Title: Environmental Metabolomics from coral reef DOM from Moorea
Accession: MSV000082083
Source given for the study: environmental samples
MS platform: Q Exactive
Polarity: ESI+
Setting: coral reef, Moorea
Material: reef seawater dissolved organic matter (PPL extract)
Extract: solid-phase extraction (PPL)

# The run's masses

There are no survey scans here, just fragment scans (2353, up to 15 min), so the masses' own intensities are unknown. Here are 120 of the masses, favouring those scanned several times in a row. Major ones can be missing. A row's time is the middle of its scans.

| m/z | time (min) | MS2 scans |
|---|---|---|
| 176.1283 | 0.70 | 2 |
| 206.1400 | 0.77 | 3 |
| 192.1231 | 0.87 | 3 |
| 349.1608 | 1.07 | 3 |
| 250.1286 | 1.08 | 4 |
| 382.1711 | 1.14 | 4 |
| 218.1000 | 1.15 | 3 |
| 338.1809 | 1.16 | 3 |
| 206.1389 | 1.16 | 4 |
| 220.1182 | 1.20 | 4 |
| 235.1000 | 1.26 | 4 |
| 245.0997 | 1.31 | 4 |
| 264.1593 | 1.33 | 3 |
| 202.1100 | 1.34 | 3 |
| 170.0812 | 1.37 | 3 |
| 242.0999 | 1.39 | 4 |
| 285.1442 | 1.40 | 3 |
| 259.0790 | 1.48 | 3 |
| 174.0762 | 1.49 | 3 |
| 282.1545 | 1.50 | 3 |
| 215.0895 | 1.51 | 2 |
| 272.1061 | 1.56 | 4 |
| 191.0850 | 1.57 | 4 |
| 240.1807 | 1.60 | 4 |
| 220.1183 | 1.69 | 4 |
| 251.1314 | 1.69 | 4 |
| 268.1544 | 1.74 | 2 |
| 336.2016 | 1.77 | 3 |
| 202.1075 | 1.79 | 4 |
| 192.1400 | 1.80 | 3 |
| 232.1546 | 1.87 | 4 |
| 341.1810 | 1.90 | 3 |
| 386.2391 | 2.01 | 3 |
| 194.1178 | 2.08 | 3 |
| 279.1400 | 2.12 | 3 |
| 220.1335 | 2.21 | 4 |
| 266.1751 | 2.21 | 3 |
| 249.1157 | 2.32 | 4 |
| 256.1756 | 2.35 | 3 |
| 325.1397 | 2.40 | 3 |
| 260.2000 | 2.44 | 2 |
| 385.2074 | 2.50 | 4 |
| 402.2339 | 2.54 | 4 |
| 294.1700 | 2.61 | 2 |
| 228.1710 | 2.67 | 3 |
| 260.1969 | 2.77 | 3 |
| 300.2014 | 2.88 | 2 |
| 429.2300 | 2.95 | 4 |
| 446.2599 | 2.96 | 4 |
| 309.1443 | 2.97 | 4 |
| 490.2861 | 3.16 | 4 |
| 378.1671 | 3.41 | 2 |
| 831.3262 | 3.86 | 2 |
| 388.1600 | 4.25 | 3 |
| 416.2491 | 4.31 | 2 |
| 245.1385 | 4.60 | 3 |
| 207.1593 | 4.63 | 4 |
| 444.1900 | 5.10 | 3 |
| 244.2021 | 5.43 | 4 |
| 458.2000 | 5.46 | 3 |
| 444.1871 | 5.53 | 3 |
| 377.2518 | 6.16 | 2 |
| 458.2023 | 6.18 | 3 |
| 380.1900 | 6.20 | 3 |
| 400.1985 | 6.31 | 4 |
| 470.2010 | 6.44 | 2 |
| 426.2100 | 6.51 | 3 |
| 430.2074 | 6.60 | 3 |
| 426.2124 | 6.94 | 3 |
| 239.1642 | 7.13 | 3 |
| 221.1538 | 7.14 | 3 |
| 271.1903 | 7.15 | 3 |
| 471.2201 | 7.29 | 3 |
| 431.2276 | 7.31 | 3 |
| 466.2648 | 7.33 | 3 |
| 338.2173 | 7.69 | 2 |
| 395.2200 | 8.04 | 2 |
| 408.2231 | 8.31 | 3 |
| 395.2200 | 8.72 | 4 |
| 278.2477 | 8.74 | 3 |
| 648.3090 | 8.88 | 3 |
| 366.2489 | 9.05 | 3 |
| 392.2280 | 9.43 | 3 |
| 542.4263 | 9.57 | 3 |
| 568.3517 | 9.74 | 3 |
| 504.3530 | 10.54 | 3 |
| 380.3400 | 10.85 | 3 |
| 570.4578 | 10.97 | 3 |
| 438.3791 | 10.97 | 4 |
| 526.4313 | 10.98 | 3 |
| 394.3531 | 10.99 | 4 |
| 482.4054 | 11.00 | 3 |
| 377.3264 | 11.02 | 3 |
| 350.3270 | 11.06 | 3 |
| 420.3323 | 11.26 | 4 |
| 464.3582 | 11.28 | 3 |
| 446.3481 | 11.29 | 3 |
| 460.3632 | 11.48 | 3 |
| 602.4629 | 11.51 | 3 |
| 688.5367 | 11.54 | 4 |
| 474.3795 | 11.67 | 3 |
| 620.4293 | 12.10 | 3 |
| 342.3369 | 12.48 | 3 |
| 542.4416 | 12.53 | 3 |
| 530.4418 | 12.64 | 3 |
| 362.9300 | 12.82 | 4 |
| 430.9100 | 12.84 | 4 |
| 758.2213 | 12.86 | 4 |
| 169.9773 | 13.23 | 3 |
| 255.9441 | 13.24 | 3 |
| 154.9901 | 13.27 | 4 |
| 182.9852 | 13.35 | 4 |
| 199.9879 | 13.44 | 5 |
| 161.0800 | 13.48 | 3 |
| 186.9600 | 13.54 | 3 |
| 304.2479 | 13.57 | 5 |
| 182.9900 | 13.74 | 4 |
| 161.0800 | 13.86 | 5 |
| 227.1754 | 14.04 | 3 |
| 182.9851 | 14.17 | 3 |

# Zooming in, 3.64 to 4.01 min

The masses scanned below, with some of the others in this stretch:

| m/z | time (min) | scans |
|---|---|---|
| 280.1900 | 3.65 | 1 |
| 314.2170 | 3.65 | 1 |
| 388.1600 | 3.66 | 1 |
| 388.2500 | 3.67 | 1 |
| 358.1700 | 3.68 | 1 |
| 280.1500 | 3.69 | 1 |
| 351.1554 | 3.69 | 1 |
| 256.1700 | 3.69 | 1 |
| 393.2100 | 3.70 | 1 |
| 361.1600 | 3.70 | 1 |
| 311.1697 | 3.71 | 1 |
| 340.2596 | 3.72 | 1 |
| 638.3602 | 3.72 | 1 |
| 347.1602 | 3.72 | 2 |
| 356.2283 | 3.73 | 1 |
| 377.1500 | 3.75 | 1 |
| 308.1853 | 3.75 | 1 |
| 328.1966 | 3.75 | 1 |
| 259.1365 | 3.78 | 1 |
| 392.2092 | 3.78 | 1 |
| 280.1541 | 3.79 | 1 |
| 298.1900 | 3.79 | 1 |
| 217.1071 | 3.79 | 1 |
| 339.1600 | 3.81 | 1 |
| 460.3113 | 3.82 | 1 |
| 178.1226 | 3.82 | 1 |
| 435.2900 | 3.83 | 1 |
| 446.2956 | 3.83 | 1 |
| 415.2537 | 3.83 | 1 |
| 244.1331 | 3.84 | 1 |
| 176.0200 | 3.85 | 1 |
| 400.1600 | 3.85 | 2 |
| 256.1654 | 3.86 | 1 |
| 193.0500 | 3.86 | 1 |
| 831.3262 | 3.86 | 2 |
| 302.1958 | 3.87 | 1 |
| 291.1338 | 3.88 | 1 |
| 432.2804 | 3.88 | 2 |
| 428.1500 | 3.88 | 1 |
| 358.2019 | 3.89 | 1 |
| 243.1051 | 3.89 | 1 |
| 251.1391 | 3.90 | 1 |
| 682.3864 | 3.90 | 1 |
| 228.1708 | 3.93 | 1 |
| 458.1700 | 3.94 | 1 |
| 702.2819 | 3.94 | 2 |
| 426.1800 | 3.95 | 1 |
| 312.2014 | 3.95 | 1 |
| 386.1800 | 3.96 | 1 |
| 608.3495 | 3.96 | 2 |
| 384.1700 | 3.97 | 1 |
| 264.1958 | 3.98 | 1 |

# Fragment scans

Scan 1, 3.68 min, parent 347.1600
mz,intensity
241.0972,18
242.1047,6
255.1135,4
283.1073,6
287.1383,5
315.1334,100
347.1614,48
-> Ion formula C18H23N2O5+; adduct and structure open. Confidence 1.00.
Peak formulas, by exact mass: 241.0972 C14H13N2O2+; 255.1135 C15H15N2O2+ (loss of C3H8O3); 283.1073 C16H15N2O3+; 287.1383 C16H19N2O3+ (loss of C2H4O2); 315.1334 C17H19N2O4+ (loss of CH4O); 347.1614 C18H23N2O5+ (precursor)

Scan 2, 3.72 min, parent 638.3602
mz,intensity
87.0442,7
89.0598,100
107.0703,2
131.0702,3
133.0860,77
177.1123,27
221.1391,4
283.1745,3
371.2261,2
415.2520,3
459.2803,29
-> Ion C26H56NO16+, likely [M+NH4]+ of C26H52O16; structure open. Confidence 0.97. Likely class: Organooxygen compounds.
Peak formulas, by exact mass: 87.0442 C4H7O2+; 89.0598 C4H9O2+; 133.0860 C6H13O3+; 177.1123 C8H17O4+; 221.1391 C10H21O5+; 459.2803 C20H43O11+
Structure candidates for C26H52O16 [M+NH4]+, most likely first: OCCOCCOCCOCCOCCOCCOCCOCCOCCOCCOC1OC(CO)C(O)C(O)C1O (in silico), p=18%; OCCOCCOCCOCCOCCOCCOCCOCCOCCOCCOCC1OC(O)C(O)C(O)C1O, p=4%; none of these, p=78%

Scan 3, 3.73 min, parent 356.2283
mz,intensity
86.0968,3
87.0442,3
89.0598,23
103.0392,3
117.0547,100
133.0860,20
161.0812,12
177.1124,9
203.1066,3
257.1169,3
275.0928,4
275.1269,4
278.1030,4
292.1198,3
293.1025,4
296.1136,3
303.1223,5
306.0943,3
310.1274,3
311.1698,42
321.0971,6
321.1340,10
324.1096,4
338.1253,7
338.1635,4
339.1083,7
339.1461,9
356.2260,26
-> Ion C15H34NO8+, likely [M+NH4]+ of C15H30O8; structure open. Confidence 0.96.
Peak formulas, by exact mass: 89.0598 C4H9O2+; 117.0547 C5H9O3+; 133.0860 C6H13O3+; 161.0812 C7H13O4+; 177.1124 C8H17O4+; 311.1698 C13H27O8+ (loss of C2H7N); 356.2260 C15H34NO8+ (precursor)

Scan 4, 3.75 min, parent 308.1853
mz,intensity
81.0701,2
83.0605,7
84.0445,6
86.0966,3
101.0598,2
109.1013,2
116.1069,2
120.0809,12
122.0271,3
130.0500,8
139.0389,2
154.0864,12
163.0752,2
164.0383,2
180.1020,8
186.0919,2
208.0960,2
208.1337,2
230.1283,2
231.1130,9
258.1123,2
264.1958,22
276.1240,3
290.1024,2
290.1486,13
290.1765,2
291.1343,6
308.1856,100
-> Tentative composition C17H26NO4+. A better scan would help confirm this. Confidence 0.80.
Peak formulas, by exact mass: 81.0701 C6H9+; 84.0445 C4H6NO+; 86.0966 C5H12N+; 101.0598 C5H9O2+; 109.1013 C8H13+; 116.1069 C6H14NO+; 120.0809 C8H10N+; 130.0500 C5H8NO3+; 139.0389 C7H7O3+; 154.0864 C8H12NO2+; 163.0752 C10H11O2+; 180.1020 C10H14NO2+; 208.0960 C11H14NO3+; 208.1337 C12H18NO2+; 264.1958 C16H26NO2+ (loss of CO2); 308.1856 C17H26NO4+ (precursor)

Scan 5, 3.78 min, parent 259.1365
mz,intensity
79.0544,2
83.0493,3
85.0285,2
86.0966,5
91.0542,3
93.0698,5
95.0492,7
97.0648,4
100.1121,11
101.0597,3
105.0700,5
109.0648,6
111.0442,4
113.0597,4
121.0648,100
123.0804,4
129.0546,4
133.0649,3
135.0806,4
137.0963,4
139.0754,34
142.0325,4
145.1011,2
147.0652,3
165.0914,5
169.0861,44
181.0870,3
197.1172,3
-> Fragments with one fitting formula: 169.0861 C9H13O3+, 139.0754 C8H11O2+, 109.0648 C7H9O+, 95.0492 C6H7O+.

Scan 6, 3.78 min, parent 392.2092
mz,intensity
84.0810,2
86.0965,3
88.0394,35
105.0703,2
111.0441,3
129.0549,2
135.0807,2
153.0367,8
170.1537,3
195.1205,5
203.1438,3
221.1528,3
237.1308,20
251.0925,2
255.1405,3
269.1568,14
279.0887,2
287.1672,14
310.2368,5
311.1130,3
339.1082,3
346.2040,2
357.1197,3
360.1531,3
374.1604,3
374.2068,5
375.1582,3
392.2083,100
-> Fragments with one fitting formula: 170.1537 C10H20NO+, 135.0807 C9H11O+, 129.0549 C6H9O3+, 111.0441 C6H7O2+, 105.0703 C8H9+, 88.0394 C3H6NO2+, 86.0965 C5H12N+, 84.0810 C5H10N+.

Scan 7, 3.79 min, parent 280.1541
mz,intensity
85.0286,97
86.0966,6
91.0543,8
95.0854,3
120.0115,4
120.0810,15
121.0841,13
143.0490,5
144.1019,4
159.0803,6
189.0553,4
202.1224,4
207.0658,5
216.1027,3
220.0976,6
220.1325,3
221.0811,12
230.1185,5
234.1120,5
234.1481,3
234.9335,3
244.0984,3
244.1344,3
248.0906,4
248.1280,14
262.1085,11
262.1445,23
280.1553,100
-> Ion formula C15H22NO4+; adduct and structure open. Confidence 1.00.
Peak formulas, by exact mass: 85.0286 C4H5O2+; 86.0966 C5H12N+; 91.0543 C7H7+; 120.0810 C8H10N+; 143.0490 C10H7O+; 144.1019 C7H14NO2+; 159.0803 C11H11O+; 202.1224 C13H16NO+ (loss of C2H6O3); 207.0658 C11H11O4+ (loss of C4H11N); 220.0976 C12H14NO3+ (loss of C3H8O); 221.0811 C12H13O4+ (loss of C3H9N); 230.1185 C14H16NO2+; 234.1120 C13H16NO3+ (loss of C2H6O); 248.1280 C14H18NO3+ (loss of CH4O); 262.1445 C15H20NO3+ (loss of H2O); 280.1553 C15H22NO4+ (precursor)

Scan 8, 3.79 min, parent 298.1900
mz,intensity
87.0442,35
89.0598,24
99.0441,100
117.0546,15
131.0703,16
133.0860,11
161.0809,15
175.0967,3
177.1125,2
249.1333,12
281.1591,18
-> Fragments with one fitting formula: 133.0860 C6H13O3+, 89.0598 C4H9O2+, 87.0442 C4H7O2+. Often a marker: 89.0598 (polyethylene glycol unit); isomers are possible.

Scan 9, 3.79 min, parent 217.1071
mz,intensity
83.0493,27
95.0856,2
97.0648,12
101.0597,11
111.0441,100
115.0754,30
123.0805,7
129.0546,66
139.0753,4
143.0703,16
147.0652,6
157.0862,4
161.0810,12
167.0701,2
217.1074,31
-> Ion formula C10H17O5+; adduct and structure open. Confidence 0.94.
Peak formulas, by exact mass: 83.0493 C5H7O+; 97.0648 C6H9O+; 101.0597 C5H9O2+; 111.0441 C6H7O2+; 115.0754 C6H11O2+; 123.0805 C8H11O+ (loss of C2H6O4); 129.0546 C6H9O3+ (loss of C4H8O2); 143.0703 C7H11O3+ (loss of C3H6O2); 147.0652 C6H11O4+ (loss of C4H6O); 161.0810 C7H13O4+ (loss of C3H4O); 217.1074 C10H17O5+ (precursor)

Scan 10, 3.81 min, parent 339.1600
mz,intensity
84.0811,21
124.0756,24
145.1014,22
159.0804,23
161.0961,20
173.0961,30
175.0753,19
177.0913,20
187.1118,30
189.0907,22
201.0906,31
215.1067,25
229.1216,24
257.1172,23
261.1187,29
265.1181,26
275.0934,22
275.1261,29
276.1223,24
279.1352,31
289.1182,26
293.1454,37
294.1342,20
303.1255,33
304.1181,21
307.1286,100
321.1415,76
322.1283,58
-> Reads as calcium adduct ion (CaC15H27N2O4+). Confidence 0.58.

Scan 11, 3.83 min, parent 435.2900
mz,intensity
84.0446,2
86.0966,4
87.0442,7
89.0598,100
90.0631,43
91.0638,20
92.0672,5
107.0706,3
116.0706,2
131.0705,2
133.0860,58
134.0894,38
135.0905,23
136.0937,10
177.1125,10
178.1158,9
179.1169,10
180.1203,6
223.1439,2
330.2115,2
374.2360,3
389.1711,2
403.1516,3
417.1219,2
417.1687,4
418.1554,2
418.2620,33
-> Fragments with one fitting formula: 133.0860 C6H13O3+, 89.0598 C4H9O2+, 87.0442 C4H7O2+. Often a marker: 133.0860 (polyethylene glycol unit), 89.0598 (polyethylene glycol unit); isomers are possible.

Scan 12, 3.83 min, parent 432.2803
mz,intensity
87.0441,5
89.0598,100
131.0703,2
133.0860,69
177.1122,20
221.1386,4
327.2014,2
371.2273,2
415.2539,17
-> Likely Nonaethylene glycol, OCCOCCOCCOCCOCCOCCOCCOCCOCCO (C18H38O10, [M+NH4]+). Confidence 0.88.
Peak formulas, by exact mass: 87.0441 C4H7O2+; 89.0598 C4H9O2+; 133.0860 C6H13O3+; 177.1122 C8H17O4+; 415.2539 C18H39O10+ (loss of NH3)
Structure candidates for C18H38O10 [M+NH4]+, most likely first: Nonaethylene glycol, OCCOCCOCCOCCOCCOCCOCCOCCOCCO, p=88%; none of these, p=12%

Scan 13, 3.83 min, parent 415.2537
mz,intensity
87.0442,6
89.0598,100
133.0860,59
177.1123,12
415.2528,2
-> Comes out with scan 12, and together they fit one molecule, C18H38O10, as [M+NH4]+ there and [M+H]+ here. C18H38O10, [M+H]+: Nonaethylene glycol or an isomer (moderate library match). OCCOCCOCCOCCOCCOCCOCCOCCOCCO.
Peak formulas, by exact mass: 87.0442 C4H7O2+; 89.0598 C4H9O2+; 133.0860 C6H13O3+; 177.1123 C8H17O4+; 415.2528 C18H39O10+ (precursor)

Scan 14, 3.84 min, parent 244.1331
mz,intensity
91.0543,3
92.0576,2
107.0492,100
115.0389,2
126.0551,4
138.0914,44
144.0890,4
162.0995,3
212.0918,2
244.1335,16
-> Ion C15H18NO2+, likely [M+H]+ of C15H17NO2; structure open. Confidence 0.95.
Peak formulas, by exact mass: 107.0492 C7H7O+; 138.0914 C8H12NO+; 244.1335 C15H18NO2+ (precursor)
Structure candidates for C15H17NO2 [M+H]+, most likely first: 2-[[(2-hydroxyphenyl)methyl-methylamino]methyl]phenol, CN(Cc1ccccc1O)Cc1ccccc1O, p=27%; none of these, p=73%

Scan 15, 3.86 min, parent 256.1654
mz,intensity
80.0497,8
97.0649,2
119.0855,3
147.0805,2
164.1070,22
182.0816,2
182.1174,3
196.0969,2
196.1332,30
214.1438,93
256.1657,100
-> Ion C12H22N3O3+, likely [M+H]+ of C12H21N3O3; structure open. Confidence 0.88.
Peak formulas, by exact mass: 80.0497 C5H6N+; 164.1070 C10H14NO+ (loss of C2H8N2O2); 196.1332 C11H18NO2+ (loss of CH4N2O); 214.1438 C11H20NO3+ (loss of CH2N2); 256.1657 C12H22N3O3+ (precursor)

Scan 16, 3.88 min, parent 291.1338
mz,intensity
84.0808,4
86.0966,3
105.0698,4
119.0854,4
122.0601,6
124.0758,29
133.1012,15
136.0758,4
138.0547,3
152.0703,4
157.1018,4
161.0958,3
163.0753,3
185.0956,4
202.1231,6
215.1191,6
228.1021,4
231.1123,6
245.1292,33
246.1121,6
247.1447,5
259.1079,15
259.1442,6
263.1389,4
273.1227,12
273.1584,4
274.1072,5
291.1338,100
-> Ion formula C15H19N2O4+; adduct and structure open. Confidence 0.99.
Peak formulas, by exact mass: 84.0808 C5H10N+; 86.0966 C5H12N+; 105.0698 C8H9+; 119.0854 C9H11+; 122.0601 C7H8NO+; 124.0758 C7H10NO+; 133.1012 C10H13+; 136.0758 C8H10NO+; 138.0547 C7H8NO2+; 152.0703 C8H10NO2+; 157.1018 C12H13+; 161.0958 C11H13O+; 163.0753 C10H11O2+; 185.0956 C13H13O+; 202.1231 C13H16NO+ (loss of C2H3NO3); 228.1021 C14H14NO2+ (loss of CH5NO2); 231.1123 C13H15N2O2+ (loss of C2H4O2); 245.1292 C14H17N2O2+ (loss of CH2O2); 246.1121 C14H16NO3+ (loss of CH3NO); 247.1447 C14H19N2O2+ (loss of CO2); 259.1079 C14H15N2O3+ (loss of CH4O); 263.1389 C14H19N2O3+ (loss of CO); 273.1227 C15H17N2O3+ (loss of H2O); 274.1072 C15H16NO4+ (loss of NH3); 291.1338 C15H19N2O4+ (precursor)

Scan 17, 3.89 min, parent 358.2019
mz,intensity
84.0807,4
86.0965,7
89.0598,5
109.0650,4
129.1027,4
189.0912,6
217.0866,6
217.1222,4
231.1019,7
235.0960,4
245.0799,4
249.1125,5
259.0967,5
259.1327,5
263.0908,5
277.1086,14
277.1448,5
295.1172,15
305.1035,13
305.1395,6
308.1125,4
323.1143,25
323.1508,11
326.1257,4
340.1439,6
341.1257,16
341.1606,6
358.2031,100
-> Fragments with one fitting formula: 129.1027 C6H13N2O+, 109.0650 C7H9O+, 89.0598 C4H9O2+, 86.0965 C5H12N+, 84.0807 C5H10N+. Often a marker: 89.0598 (polyethylene glycol unit), 86.0965 (leucine or isoleucine immonium), 84.0807 (lysine or pipecolate immonium); isomers are possible.

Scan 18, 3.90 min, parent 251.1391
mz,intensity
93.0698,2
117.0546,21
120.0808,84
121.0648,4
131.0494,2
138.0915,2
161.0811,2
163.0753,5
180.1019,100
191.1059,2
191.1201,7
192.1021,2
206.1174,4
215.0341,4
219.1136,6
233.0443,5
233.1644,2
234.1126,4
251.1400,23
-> Ion C13H19N2O3+, likely [M+H]+ of C13H18N2O3; structure open. Confidence 0.98.
Peak formulas, by exact mass: 117.0546 C5H9O3+; 120.0808 C8H10N+; 163.0753 C10H11O2+ (loss of C3H8N2O); 180.1019 C10H14NO2+ (loss of C3H5NO); 219.1136 C12H15N2O2+ (loss of CH4O); 234.1126 C13H16NO3+ (loss of NH3); 251.1400 C13H19N2O3+ (precursor)

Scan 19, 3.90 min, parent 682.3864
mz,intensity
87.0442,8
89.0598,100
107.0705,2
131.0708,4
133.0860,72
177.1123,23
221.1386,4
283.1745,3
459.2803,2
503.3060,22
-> Ion C28H60NO17+, likely [M+NH4]+ of C28H56O17; structure open. Confidence 0.94.
Peak formulas, by exact mass: 87.0442 C4H7O2+; 89.0598 C4H9O2+; 133.0860 C6H13O3+; 177.1123 C8H17O4+; 221.1386 C10H21O5+; 503.3060 C22H47O12+
Structure candidates for C28H56O17 [M+NH4]+, most likely first: OCCOCCOCCOCCOCCOCCOCCOCCOCCOCCOCCOC1OC(CO)C(O)C(O)C1O (in silico), p=16%; none of these, p=84%

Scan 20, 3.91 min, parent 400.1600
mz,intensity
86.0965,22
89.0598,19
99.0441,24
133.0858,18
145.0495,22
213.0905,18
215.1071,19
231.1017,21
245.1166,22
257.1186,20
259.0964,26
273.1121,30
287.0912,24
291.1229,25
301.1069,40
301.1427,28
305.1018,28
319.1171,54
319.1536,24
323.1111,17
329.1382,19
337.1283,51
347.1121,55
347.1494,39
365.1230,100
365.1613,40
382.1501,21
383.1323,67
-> Ion formula C18H26NO9+; adduct and structure open. Confidence 1.00.
Peak formulas, by exact mass: 89.0598 C4H9O2+; 99.0441 C5H7O2+; 133.0858 C6H13O3+; 145.0495 C6H9O4+; 213.0905 C14H13O2+; 215.1071 C14H15O2+; 231.1017 C14H15O3+; 245.1166 C15H17O3+; 259.0964 C15H15O4+; 273.1121 C16H17O4+; 287.0912 C16H15O5+; 291.1229 C16H19O5+; 301.1069 C17H17O5+; 305.1018 C16H17O6+; 319.1171 C17H19O6+; 337.1283 C17H21O7+ (loss of CH5NO2); 347.1121 C18H19O7+ (loss of 2 H2O + NH3); 365.1230 C18H21O8+ (loss of H2O + NH3); 382.1501 C18H24NO8+ (loss of H2O)

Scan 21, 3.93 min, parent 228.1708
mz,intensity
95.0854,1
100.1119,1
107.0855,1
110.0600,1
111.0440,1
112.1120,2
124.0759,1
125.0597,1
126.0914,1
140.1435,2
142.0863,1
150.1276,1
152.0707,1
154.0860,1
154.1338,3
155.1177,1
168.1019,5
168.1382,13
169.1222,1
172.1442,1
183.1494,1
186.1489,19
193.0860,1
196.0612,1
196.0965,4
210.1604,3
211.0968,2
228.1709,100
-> Ion C11H22N3O2+, likely [M+H]+ of C11H21N3O2; structure open. Confidence 0.82.
Peak formulas, by exact mass: 95.0854 C7H11+; 100.1119 C6H14N+; 107.0855 C8H11+; 110.0600 C6H8NO+; 111.0440 C6H7O2+; 112.1120 C7H14N+; 124.0759 C7H10NO+; 125.0597 C7H9O2+; 126.0914 C7H12NO+; 140.1435 C9H18N+ (loss of C2H4N2O2); 142.0863 C7H12NO2+ (loss of C4H10N2); 150.1276 C10H16N+ (loss of CH6N2O2); 154.0860 C8H12NO2+ (loss of C3H10N2); 154.1338 C8H16N3+ (loss of C3H6O2); 155.1177 C8H15N2O+ (loss of C3H7NO); 168.1019 C9H14NO2+ (loss of C2H8N2); 168.1382 C10H18NO+ (loss of CH4N2O); 169.1222 C10H17O2+ (loss of CH5N3); 172.1442 C8H18N3O+ (loss of C3H4O); 183.1494 C10H19N2O+ (loss of CH3NO); 186.1489 C10H20NO2+ (loss of CH2N2); 210.1604 C11H20N3O+ (loss of H2O); 228.1709 C11H22N3O2+ (precursor)

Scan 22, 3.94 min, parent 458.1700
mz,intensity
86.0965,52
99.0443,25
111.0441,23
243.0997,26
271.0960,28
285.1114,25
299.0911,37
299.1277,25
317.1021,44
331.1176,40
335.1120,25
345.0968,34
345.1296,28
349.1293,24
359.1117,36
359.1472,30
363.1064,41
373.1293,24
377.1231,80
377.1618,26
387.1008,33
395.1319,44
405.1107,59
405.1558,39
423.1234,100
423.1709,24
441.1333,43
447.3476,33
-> Fragments with one fitting formula: 111.0441 C6H7O2+, 99.0443 C5H7O2+, 86.0965 C5H12N+. Often a marker: 86.0965 (leucine or isoleucine immonium); isomers are possible.

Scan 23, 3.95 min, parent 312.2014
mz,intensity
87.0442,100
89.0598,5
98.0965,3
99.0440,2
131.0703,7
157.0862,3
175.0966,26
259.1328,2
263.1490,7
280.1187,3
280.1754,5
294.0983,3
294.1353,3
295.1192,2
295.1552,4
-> Ion C13H30NO7+, likely [M+NH4]+ of C13H26O7; structure open. Confidence 0.96. Likely class: Organooxygen compounds.
Peak formulas, by exact mass: 87.0442 C4H7O2+; 89.0598 C4H9O2+; 131.0703 C6H11O3+; 263.1490 C12H23O6+; 280.1754 C12H26NO6+ (loss of CH4O)
Structure candidates for C13H26O7 [M+NH4]+, most likely first: COCCOCCOCCOCCOCCOC(C)=O, p=18%; 2-methoxy-1,4,7,10,13,16-hexaoxacyclooctadecane, COC1COCCOCCOCCOCCOCCO1, p=7%; COCCOCCOCCOCCOCCOCC=O, p=3%; none of these, p=72%

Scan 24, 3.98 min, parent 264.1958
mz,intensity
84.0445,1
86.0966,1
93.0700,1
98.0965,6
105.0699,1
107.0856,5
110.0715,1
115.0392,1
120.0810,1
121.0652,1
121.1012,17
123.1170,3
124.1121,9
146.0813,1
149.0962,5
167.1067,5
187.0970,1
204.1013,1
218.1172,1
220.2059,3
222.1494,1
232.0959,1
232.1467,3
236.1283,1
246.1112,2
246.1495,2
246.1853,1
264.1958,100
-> Ion formula C16H26NO2+; adduct and structure open. Confidence 1.00.
Peak formulas, by exact mass: 84.0445 C4H6NO+; 86.0966 C5H12N+; 93.0700 C7H9+; 98.0965 C6H12N+; 105.0699 C8H9+; 107.0856 C8H11+; 120.0810 C8H10N+; 121.0652 C8H9O+; 121.1012 C9H13+; 123.1170 C9H15+; 124.1121 C8H14N+; 149.0962 C10H13O+; 167.1067 C10H15O2+ (loss of C6H11N); 220.2059 C15H26N+ (loss of CO2); 222.1494 C13H20NO2+ (loss of C3H6); 232.1467 C15H20O2+•; 246.1853 C16H24NO+ (loss of H2O); 264.1958 C16H26NO2+ (precursor)

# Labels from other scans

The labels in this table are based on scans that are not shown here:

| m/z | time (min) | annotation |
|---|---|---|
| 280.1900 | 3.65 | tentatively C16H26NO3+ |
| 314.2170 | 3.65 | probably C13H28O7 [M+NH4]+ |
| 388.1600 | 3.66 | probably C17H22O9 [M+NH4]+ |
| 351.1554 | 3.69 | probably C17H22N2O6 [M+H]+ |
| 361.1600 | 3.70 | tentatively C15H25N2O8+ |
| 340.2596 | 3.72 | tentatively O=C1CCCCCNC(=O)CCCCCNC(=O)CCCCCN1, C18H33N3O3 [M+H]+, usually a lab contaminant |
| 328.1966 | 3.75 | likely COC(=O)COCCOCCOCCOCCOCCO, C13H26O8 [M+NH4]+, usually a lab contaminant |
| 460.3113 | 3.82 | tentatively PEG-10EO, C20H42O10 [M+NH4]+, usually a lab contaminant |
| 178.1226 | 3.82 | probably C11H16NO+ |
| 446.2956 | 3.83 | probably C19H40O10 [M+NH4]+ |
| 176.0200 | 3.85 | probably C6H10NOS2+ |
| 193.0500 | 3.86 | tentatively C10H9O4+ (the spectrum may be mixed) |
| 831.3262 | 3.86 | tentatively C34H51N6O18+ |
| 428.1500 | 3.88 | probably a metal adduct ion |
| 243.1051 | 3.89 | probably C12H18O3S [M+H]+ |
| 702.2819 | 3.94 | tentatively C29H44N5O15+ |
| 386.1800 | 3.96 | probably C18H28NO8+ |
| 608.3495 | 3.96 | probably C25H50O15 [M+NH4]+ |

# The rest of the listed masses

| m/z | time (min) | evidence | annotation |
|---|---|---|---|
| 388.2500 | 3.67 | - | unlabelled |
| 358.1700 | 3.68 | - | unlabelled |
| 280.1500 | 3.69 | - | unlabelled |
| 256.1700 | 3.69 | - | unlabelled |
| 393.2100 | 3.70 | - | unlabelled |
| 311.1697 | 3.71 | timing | probably [M+H]+ of the molecule that gives 328.1966 (likely COC(=O)COCCOCCOCCOCCOCCO), usually a lab contaminant |
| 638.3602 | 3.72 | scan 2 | probably C26H52O16 [M+NH4]+, in a PEG-type series, so probably a contaminant |
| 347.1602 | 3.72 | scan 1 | C18H23N2O5+ |
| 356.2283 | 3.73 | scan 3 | probably C15H30O8 [M+NH4]+ |
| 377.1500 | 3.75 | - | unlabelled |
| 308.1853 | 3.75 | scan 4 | tentatively C17H26NO4+ |
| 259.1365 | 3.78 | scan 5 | unlabelled |
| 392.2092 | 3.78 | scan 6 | unlabelled |
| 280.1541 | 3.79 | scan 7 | C15H22NO4+ |
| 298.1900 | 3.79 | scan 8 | unlabelled |
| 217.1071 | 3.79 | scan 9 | C10H17O5+ |
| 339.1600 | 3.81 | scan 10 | probably a calcium adduct ion |
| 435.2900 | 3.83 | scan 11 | unlabelled |
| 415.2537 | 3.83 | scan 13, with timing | probably [M+H]+ of the molecule that gives 432.2804 (likely Nonaethylene glycol), usually a lab contaminant |
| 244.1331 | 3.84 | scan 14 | probably C15H17NO2 [M+H]+ |
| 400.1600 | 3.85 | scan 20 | C18H26NO9+ |
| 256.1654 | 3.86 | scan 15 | probably C12H21N3O3 [M+H]+ |
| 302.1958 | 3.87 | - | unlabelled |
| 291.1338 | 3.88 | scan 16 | C15H19N2O4+ |
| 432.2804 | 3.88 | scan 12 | likely Nonaethylene glycol, C18H38O10 [M+NH4]+, usually a lab contaminant |
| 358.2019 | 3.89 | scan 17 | unlabelled |
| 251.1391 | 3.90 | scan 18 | probably C13H18N2O3 [M+H]+ |
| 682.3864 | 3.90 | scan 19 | probably C28H56O17 [M+NH4]+, in a PEG-type series, so probably a contaminant |
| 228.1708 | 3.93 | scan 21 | probably C11H21N3O2 [M+H]+ |
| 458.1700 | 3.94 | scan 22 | unlabelled |
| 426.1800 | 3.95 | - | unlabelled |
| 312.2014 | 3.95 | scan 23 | probably C13H26O7 [M+NH4]+ |
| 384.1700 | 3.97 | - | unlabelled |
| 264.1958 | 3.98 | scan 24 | C16H26NO2+ |

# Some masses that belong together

- At 3.75 min, 2 masses probably come from one molecule, likely COC(=O)COCCOCCOCCOCCOCCO (C13H26O8), usually a lab contaminant: 328.1966 [M+NH4]+ and 311.1697 [M+H]+.
- At 3.88 min, 2 masses probably come from one molecule, likely Nonaethylene glycol (C18H38O10), usually a lab contaminant: 432.2804 [M+NH4]+ and 415.2537 [M+H]+.